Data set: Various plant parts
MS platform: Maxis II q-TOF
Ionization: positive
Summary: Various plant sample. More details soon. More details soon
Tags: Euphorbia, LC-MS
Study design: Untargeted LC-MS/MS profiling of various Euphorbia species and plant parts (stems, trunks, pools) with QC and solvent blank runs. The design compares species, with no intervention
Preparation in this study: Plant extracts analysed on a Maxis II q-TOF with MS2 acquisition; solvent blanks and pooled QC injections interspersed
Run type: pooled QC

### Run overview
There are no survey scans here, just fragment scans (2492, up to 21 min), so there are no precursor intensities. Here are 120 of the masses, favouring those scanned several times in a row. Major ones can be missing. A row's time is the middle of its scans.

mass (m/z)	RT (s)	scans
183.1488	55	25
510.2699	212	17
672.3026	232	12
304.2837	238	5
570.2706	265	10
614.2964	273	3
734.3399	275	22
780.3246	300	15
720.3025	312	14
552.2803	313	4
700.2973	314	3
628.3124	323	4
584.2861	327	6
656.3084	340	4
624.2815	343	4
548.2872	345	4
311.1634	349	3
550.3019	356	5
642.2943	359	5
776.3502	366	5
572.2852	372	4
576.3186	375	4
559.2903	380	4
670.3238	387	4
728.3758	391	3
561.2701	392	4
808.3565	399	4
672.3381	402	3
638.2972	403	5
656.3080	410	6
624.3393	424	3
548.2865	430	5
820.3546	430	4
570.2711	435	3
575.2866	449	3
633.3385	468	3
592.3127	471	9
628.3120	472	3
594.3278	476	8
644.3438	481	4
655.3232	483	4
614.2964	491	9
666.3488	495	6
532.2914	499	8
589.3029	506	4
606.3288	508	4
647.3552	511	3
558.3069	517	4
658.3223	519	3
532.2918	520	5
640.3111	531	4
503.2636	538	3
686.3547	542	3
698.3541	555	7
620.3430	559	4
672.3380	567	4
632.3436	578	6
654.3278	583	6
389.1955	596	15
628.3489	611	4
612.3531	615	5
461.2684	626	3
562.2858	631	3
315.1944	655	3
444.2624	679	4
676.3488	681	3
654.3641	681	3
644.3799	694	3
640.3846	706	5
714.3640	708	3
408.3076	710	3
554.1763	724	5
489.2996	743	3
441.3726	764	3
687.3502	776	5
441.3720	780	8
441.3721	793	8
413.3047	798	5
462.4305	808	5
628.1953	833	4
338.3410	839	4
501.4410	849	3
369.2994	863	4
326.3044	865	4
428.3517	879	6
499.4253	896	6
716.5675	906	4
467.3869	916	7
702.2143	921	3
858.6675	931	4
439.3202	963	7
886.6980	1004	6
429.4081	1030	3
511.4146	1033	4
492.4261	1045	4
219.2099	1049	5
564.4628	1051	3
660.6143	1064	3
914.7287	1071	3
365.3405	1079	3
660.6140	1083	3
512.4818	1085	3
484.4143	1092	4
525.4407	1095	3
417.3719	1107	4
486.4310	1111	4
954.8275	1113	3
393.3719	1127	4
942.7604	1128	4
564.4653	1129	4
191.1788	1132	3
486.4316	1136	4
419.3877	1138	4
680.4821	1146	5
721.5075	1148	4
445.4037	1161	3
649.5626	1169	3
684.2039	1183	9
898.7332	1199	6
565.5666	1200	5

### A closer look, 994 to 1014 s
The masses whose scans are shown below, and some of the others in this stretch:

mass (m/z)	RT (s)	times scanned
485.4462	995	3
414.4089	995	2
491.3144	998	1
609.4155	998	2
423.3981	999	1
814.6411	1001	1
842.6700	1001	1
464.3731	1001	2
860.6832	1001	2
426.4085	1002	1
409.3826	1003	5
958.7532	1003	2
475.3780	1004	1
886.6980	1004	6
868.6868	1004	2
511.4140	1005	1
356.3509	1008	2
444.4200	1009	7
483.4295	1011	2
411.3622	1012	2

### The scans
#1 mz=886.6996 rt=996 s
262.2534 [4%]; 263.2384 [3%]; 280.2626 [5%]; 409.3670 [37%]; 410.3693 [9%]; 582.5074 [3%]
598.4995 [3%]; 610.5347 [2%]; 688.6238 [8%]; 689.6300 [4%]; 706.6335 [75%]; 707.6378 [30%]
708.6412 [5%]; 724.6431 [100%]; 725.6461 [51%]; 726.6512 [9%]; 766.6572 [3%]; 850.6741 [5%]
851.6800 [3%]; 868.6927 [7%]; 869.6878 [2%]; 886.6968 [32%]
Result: Probably HexCer 44:2;O5, C50H95NO11, as [M+H]+. This scan alone may not settle the call.
Peaks: m/z 280.2626 C18H34NO+; m/z 409.3670 C26H49O3+; m/z 688.6238 C44H82NO4+; m/z 706.6335 C44H84NO5+; m/z 724.6431 C44H86NO6+; m/z 725.6461 C48H85O4+; m/z 850.6741 C50H92NO9+ (2 H2O lost); m/z 868.6927 C50H94NO10+ (H2O lost); m/z 886.6968 C50H96NO11+ precursor

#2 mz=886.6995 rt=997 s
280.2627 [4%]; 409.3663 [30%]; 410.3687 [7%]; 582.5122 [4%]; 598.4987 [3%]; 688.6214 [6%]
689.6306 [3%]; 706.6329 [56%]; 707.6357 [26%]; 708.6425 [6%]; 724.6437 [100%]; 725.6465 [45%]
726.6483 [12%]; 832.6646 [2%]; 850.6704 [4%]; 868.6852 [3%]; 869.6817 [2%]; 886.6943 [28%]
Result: Probably HexCer 44:2;O5, C50H95NO11, as [M+H]+. This scan alone may not settle the call.
Peaks: m/z 409.3663 C26H49O3+; m/z 582.5122 C35H68NO5+; m/z 688.6214 C44H82NO4+; m/z 706.6329 C44H84NO5+; m/z 708.6425 C44H86NO5+; m/z 724.6437 C44H86NO6+; m/z 886.6943 C50H96NO11+ precursor

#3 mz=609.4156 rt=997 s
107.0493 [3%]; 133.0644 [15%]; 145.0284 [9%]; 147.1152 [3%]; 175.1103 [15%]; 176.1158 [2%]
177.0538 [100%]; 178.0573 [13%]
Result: Ion formula probably C38H57O6+.
Peaks: m/z 133.0644 C9H9O+; m/z 145.0284 C9H5O2+; m/z 175.1103 C12H15O+; m/z 177.0538 C10H9O3+

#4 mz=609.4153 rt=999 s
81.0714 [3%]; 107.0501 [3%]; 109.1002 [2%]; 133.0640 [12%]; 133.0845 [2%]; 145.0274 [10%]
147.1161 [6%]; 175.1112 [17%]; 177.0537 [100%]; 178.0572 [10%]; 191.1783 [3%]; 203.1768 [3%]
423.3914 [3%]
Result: Ion formula probably C38H57O6+.
Peaks: m/z 133.0640 C9H9O+; m/z 145.0274 C9H5O2+; m/z 147.1161 C11H15+; m/z 175.1112 C12H15O+; m/z 177.0537 C10H9O3+

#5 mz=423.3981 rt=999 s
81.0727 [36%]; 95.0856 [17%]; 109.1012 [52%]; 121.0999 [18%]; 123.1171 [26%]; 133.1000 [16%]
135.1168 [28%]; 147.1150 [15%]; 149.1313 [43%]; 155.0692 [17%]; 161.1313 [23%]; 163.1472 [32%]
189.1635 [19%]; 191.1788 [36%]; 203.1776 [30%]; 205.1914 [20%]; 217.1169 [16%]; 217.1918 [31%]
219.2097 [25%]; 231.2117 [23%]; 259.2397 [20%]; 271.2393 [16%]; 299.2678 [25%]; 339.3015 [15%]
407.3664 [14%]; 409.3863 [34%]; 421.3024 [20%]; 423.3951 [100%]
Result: Ion formula probably C31H51+. This scan alone may not settle the call.
Peaks: m/z 95.0856 C7H11+; m/z 109.1012 C8H13+; m/z 121.0999 C9H13+; m/z 123.1171 C9H15+; m/z 133.1000 C10H13+; m/z 135.1168 C10H15+; m/z 147.1150 C11H15+; m/z 149.1313 C11H17+; m/z 161.1313 C12H17+; m/z 163.1472 C12H19+; m/z 189.1635 C14H21+; m/z 191.1788 C14H23+; m/z 203.1776 C15H23+; m/z 219.2097 C16H27+; m/z 231.2117 C17H27+; m/z 259.2397 C19H31+; m/z 271.2393 C20H31+; m/z 339.3015 C25H39+ (C6H12 lost); m/z 407.3664 C30H47+ (CH4 lost); m/z 409.3863 C30H49+ (CH2 lost); m/z 423.3951 C31H51+ precursor

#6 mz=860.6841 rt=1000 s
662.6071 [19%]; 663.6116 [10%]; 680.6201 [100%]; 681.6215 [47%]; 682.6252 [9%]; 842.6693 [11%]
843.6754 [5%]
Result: A weak lead: HexCer 42:1;O5, C48H93NO11, [M+H]+.
Peaks: m/z 662.6071 C42H80NO4+; m/z 663.6116 C46H79O2+; m/z 680.6201 C42H82NO5+; m/z 842.6693 C48H92NO10+ (H2O lost)

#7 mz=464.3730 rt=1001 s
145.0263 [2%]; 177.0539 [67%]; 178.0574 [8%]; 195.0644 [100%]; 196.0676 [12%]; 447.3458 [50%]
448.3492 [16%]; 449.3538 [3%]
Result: Tentatively octadecyl (E)-3-(4-hydroxy-3-methoxyphenyl)prop-2-enoate, CCCCCCCCCCCCCCCCCCOC(=O)C=Cc1ccc(O)c(OC)c1 or a related isomer (C28H46O4, [M+NH4]+). Class: Cinnamic acids and derivatives.
Peaks: m/z 177.0539 C10H9O3+; m/z 195.0644 C10H11O4+; m/z 447.3458 C28H47O4+ (NH3 lost)
Chance of each structure for C28H46O4 [M+NH4]+: 23% octadecyl (E)-3-(4-hydroxy-3-methoxyphenyl)prop-2-enoate, CCCCCCCCCCCCCCCCCCOC(=O)C=Cc1ccc(O)c(OC)c1; 8% COc1cc(C=CC(=O)OCCCCCCCCCCCCCCCC(C)C)ccc1O; 69% not listed

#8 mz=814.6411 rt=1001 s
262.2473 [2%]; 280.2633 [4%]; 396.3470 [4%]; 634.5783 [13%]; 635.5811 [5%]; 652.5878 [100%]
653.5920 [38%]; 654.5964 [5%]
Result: A weak lead: HexCer 40:2;O4, C46H87NO10, [M+H]+.
Peaks: m/z 280.2633 C18H34NO+; m/z 634.5783 C40H76NO4+; m/z 652.5878 C40H78NO5+

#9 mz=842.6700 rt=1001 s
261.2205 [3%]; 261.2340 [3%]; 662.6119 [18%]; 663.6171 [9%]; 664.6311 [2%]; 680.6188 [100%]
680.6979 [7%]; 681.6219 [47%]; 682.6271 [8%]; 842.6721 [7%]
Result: Elutes with scan 6, and together they fit one molecule, C48H93NO11, as [M+H]+ there and [M+H-H2O]+ here. So this ion is probably C48H92NO10+.
Peaks: m/z 662.6119 C42H80NO4+; m/z 680.6188 C42H82NO5+; m/z 680.6979 C44H90NO3+; m/z 842.6721 C48H92NO10+ precursor

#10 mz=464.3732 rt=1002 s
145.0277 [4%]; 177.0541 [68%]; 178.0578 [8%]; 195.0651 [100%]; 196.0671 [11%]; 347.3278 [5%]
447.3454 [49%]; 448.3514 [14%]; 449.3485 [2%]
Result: Tentatively octadecyl (E)-3-(4-hydroxy-3-methoxyphenyl)prop-2-enoate, CCCCCCCCCCCCCCCCCCOC(=O)C=Cc1ccc(O)c(OC)c1 or a related isomer (C28H46O4, [M+NH4]+). Class: Cinnamic acids and derivatives.
Peaks: m/z 177.0541 C10H9O3+; m/z 195.0651 C10H11O4+; m/z 347.3278 C24H43O+; m/z 447.3454 C28H47O4+ (NH3 lost)
Chance of each structure for C28H46O4 [M+NH4]+: 23% octadecyl (E)-3-(4-hydroxy-3-methoxyphenyl)prop-2-enoate, CCCCCCCCCCCCCCCCCCOC(=O)C=Cc1ccc(O)c(OC)c1; 8% COc1cc(C=CC(=O)OCCCCCCCCCCCCCCCC(C)C)ccc1O; 69% not listed

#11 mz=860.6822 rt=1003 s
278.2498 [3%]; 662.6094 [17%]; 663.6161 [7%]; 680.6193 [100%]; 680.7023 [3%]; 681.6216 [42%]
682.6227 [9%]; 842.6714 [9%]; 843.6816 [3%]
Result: A weak lead: HexCer 42:1;O5, C48H93NO11, [M+H]+.
Peaks: m/z 662.6094 C42H80NO4+; m/z 680.6193 C42H82NO5+; m/z 842.6714 C48H92NO10+ (H2O lost)

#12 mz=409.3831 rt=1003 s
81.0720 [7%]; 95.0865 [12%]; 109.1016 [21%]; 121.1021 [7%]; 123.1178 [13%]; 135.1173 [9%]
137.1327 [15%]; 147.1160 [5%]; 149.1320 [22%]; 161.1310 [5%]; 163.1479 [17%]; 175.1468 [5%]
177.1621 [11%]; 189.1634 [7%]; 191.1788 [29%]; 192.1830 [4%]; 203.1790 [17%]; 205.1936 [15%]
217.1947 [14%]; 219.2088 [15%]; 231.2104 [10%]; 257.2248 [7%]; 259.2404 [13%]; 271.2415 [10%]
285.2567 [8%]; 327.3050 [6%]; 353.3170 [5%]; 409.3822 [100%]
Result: Composition C30H49+; not identified further.
Peaks: m/z 95.0865 C7H11+; m/z 109.1016 C8H13+; m/z 121.1021 C9H13+; m/z 123.1178 C9H15+; m/z 135.1173 C10H15+; m/z 137.1327 C10H17+; m/z 147.1160 C11H15+; m/z 149.1320 C11H17+; m/z 161.1310 C12H17+; m/z 163.1479 C12H19+; m/z 175.1468 C13H19+; m/z 177.1621 C13H21+; m/z 189.1634 C14H21+; m/z 191.1788 C14H23+; m/z 203.1790 C15H23+; m/z 205.1936 C15H25+; m/z 217.1947 C16H25+; m/z 219.2088 C16H27+; m/z 231.2104 C17H27+; m/z 257.2248 C19H29+; m/z 259.2404 C19H31+; m/z 271.2415 C20H31+; m/z 285.2567 C21H33+; m/z 327.3050 C24H39+ (C6H10 lost); m/z 353.3170 C26H41+ (C4H8 lost); m/z 409.3822 C30H49+ precursor

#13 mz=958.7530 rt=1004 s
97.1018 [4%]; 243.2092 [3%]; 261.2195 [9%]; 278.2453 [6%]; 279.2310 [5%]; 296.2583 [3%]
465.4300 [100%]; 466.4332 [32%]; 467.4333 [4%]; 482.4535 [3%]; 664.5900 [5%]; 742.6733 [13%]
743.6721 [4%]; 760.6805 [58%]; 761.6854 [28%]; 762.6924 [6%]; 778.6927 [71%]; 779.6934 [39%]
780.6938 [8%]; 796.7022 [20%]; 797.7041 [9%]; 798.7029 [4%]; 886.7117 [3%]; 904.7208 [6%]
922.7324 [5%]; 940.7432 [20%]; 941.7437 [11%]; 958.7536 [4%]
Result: Losses from the precursor: H2O to 940.7432, C6H10O5 to 796.7022, C6H12O6 to 778.6927. Formula: undetermined. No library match.

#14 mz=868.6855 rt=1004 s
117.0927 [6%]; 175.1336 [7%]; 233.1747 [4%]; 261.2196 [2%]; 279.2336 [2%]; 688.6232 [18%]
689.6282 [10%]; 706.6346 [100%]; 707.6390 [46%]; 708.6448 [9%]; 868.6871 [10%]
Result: Appears at about the same time as scan 1, and together they fit one molecule, C50H95NO11, as [M+H]+ there and [M+H-H2O]+ here. That would make the ion C50H94NO10+.
Peaks: m/z 175.1336 C9H19O3+; m/z 233.1747 C12H25O4+; m/z 688.6232 C44H82NO4+; m/z 706.6346 C44H84NO5+; m/z 868.6871 C50H94NO10+ precursor

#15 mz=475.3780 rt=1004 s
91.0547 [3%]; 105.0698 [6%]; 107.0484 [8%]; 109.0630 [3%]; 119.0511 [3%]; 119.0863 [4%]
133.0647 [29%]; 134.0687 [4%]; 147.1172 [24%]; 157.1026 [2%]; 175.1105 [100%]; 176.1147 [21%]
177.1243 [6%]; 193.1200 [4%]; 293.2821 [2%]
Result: Ion C28H52NaO4+, likely [M+Na]+ of C28H52O4; structure open. This ion alone may not settle the call.
Peaks: m/z 105.0698 C8H9+; m/z 107.0484 C7H7O+; m/z 119.0863 C9H11+; m/z 133.0647 C9H9O+; m/z 147.1172 C11H15+; m/z 177.1243 C10H18NaO+

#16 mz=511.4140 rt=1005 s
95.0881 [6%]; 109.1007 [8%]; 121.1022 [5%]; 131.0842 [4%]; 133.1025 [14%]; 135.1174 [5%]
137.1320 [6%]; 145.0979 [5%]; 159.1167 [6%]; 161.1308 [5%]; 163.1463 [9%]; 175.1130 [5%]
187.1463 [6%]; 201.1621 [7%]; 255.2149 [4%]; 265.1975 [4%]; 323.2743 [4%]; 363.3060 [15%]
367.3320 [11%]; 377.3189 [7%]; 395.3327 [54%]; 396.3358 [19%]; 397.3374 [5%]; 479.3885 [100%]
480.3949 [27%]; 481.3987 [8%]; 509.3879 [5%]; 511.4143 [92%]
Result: Losses from the precursor: CH4O to 479.3885. Candidate ion formulas, none certain: C34H55O3+ 0.53. Top candidate: [M+H]+ of C34H54O3. If C34H55O3+: fragment formulas: 479.3885 C33H51O2+, 395.3327 C28H43O+, 377.3189 C28H41+, 367.3320 C27H43+, 363.3060 C27H39+, 265.1975 C20H25+, 201.1621 C15H21+, 187.1463 C14H19+, 175.1130 C12H15O+, 163.1463 C12H19+, 161.1308 C12H17+, 159.1167 C12H15+, 137.1320 C10H17+, 135.1174 C10H15+, 133.1025 C10H13+, 121.1022 C9H13+, 109.1007 C8H13+. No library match.

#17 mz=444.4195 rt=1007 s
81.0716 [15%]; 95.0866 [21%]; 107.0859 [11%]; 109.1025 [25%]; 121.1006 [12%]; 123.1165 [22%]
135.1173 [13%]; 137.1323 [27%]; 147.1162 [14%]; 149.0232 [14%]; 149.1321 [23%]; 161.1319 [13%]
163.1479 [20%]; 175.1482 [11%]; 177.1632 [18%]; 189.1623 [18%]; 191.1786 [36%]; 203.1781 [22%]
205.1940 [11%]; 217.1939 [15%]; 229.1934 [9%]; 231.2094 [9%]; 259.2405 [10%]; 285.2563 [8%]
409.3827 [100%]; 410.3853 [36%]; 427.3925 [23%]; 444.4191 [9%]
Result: Ion C30H54NO+, likely [M+NH4]+ of C30H50O; structure open.
Peaks: m/z 81.0716 C6H9+; m/z 95.0866 C7H11+; m/z 107.0859 C8H11+; m/z 109.1025 C8H13+; m/z 121.1006 C9H13+; m/z 123.1165 C9H15+; m/z 135.1173 C10H15+; m/z 137.1323 C10H17+; m/z 147.1162 C11H15+; m/z 149.1321 C11H17+; m/z 161.1319 C12H17+; m/z 163.1479 C12H19+; m/z 175.1482 C13H19+; m/z 177.1632 C13H21+; m/z 189.1623 C14H21+; m/z 191.1786 C14H23+; m/z 203.1781 C15H23+; m/z 205.1940 C15H25+; m/z 217.1939 C16H25+; m/z 229.1934 C17H25+; m/z 231.2094 C17H27+; m/z 259.2405 C19H31+; m/z 285.2563 C21H33+; m/z 409.3827 C30H49+ (H2O + NH3 lost); m/z 427.3925 C30H51O+ (NH3 lost); m/z 444.4191 C30H54NO+ precursor

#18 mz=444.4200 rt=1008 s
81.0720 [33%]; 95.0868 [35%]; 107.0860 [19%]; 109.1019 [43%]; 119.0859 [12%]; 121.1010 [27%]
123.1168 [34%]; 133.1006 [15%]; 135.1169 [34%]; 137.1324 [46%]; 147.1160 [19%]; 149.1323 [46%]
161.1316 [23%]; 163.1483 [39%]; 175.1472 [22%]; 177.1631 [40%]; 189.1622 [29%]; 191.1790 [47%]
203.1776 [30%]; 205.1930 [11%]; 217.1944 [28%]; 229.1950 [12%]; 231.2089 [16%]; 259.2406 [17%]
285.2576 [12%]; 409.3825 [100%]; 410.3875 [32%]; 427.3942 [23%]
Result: Ion C30H54NO+, likely [M+NH4]+ of C30H50O; structure open. Class: Prenol lipids.
Peaks: m/z 95.0868 C7H11+; m/z 107.0860 C8H11+; m/z 109.1019 C8H13+; m/z 119.0859 C9H11+; m/z 121.1010 C9H13+; m/z 123.1168 C9H15+; m/z 133.1006 C10H13+; m/z 135.1169 C10H15+; m/z 137.1324 C10H17+; m/z 147.1160 C11H15+; m/z 149.1323 C11H17+; m/z 161.1316 C12H17+; m/z 163.1483 C12H19+; m/z 175.1472 C13H19+; m/z 177.1631 C13H21+; m/z 189.1622 C14H21+; m/z 191.1790 C14H23+; m/z 203.1776 C15H23+; m/z 205.1930 C15H25+; m/z 217.1944 C16H25+; m/z 229.1950 C17H25+; m/z 231.2089 C17H27+; m/z 259.2406 C19H31+; m/z 285.2576 C21H33+; m/z 409.3825 C30H49+ (H2O + NH3 lost); m/z 427.3942 C30H51O+ (NH3 lost)

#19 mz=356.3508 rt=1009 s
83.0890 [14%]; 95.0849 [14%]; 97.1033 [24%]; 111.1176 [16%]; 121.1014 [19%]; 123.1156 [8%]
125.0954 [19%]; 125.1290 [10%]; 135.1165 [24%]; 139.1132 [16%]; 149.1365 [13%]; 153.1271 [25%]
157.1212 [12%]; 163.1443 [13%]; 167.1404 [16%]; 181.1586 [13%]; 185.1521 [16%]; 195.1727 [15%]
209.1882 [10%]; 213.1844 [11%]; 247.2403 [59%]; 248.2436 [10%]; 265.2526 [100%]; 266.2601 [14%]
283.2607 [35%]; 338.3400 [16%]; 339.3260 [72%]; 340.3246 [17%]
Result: Composition C22H46NO2+; not identified further. Class: Fatty Acyls.
Peaks: m/z 95.0849 C7H11+; m/z 111.1176 C8H15+; m/z 121.1014 C9H13+; m/z 123.1156 C9H15+; m/z 125.0954 C8H13O+; m/z 135.1165 C10H15+; m/z 139.1132 C9H15O+; m/z 153.1271 C10H17O+; m/z 157.1212 C9H17O2+; m/z 181.1586 C12H21O+; m/z 185.1521 C11H21O2+; m/z 195.1727 C13H23O+; m/z 213.1844 C13H25O2+; m/z 283.2607 C18H35O2+ (C4H11N lost); m/z 338.3400 C22H44NO+ (H2O lost); m/z 339.3260 C22H43O2+ (NH3 lost)

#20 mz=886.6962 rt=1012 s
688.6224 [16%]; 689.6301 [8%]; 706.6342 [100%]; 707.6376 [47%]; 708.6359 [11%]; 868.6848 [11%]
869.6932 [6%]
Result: Probably HexCer 44:2;O5, C50H95NO11, as [M+H]+.
Peaks: m/z 688.6224 C44H82NO4+; m/z 689.6301 C41H85O7+; m/z 706.6342 C44H84NO5+; m/z 868.6848 C50H94NO10+ (H2O lost)

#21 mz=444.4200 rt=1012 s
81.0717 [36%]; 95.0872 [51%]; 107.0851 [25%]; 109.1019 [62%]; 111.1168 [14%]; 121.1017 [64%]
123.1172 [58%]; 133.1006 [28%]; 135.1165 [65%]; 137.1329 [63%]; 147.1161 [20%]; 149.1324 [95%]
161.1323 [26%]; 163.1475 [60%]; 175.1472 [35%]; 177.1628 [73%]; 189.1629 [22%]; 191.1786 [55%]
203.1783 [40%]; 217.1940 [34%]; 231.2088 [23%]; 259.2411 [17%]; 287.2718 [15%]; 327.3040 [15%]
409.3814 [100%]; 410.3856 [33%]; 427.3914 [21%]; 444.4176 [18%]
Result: Ion C30H54NO+, likely [M+NH4]+ of C30H50O; structure open. Class: Prenol lipids.
Peaks: m/z 95.0872 C7H11+; m/z 107.0851 C8H11+; m/z 109.1019 C8H13+; m/z 111.1168 C8H15+; m/z 121.1017 C9H13+; m/z 123.1172 C9H15+; m/z 133.1006 C10H13+; m/z 135.1165 C10H15+; m/z 137.1329 C10H17+; m/z 147.1161 C11H15+; m/z 149.1324 C11H17+; m/z 161.1323 C12H17+; m/z 163.1475 C12H19+; m/z 175.1472 C13H19+; m/z 177.1628 C13H21+; m/z 189.1629 C14H21+; m/z 191.1786 C14H23+; m/z 203.1783 C15H23+; m/z 217.1940 C16H25+; m/z 231.2088 C17H27+; m/z 259.2411 C19H31+; m/z 287.2718 C21H35+; m/z 327.3040 C24H39+; m/z 409.3814 C30H49+ (H2O + NH3 lost); m/z 427.3914 C30H51O+ (NH3 lost); m/z 444.4176 C30H54NO+ precursor

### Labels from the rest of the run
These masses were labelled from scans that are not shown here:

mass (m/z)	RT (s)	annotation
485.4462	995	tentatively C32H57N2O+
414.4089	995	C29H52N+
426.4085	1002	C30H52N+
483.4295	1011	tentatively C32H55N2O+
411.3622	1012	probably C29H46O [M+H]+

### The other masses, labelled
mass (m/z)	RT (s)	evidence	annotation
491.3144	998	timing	probably [M+2Na-H]+ of the molecule that gives 464.3731 (C28H46O4)
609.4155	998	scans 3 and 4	tentatively C38H57O6+
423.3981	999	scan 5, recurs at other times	tentatively C31H51+ (perhaps background, or a peak's tail)
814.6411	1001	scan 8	tentatively HexCer 40:2;O4, C46H87NO10 [M+H]+
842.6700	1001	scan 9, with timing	probably [M+H-H2O]+ of the molecule that gives 860.6832 (tentatively HexCer 42:1;O5)
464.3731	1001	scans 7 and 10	tentatively octadecyl (E)-3-(4-hydroxy-3-methoxyphenyl)prop-2-enoate or an isomer, C28H46O4 [M+NH4]+
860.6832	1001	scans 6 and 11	tentatively HexCer 42:1;O5, C48H93NO11 [M+H]+
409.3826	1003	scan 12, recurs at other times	C30H49+ (perhaps background, or a peak's tail)
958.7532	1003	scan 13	unlabelled
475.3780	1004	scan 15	probably C28H52O4 [M+Na]+
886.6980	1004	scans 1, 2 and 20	likely HexCer 44:2;O5, C50H95NO11 [M+H]+
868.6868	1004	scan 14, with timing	probably [M+H-H2O]+ of the molecule that gives 886.6980 (likely HexCer 44:2;O5)
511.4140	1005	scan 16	unlabelled
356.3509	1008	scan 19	C22H46NO2+
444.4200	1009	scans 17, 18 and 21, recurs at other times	probably C30H50O [M+NH4]+ (perhaps background, or a peak's tail)

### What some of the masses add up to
- At 1001 s, 2 masses probably come from one molecule, tentatively octadecyl (E)-3-(4-hydroxy-3-methoxyphenyl)prop-2-enoate or an isomer (C28H46O4): 464.3731 [M+NH4]+ and 491.3144 [M+2Na-H]+.
- At 1001 s, 2 masses probably come from one molecule, tentatively HexCer 42:1;O5 (C48H93NO11): 860.6832 [M+H]+ and 842.6700 [M+H-H2O]+.
- At 1004 s, 2 masses probably come from one molecule, likely HexCer 44:2;O5 (C50H95NO11): 886.6980 [M+H]+ and 868.6868 [M+H-H2O]+.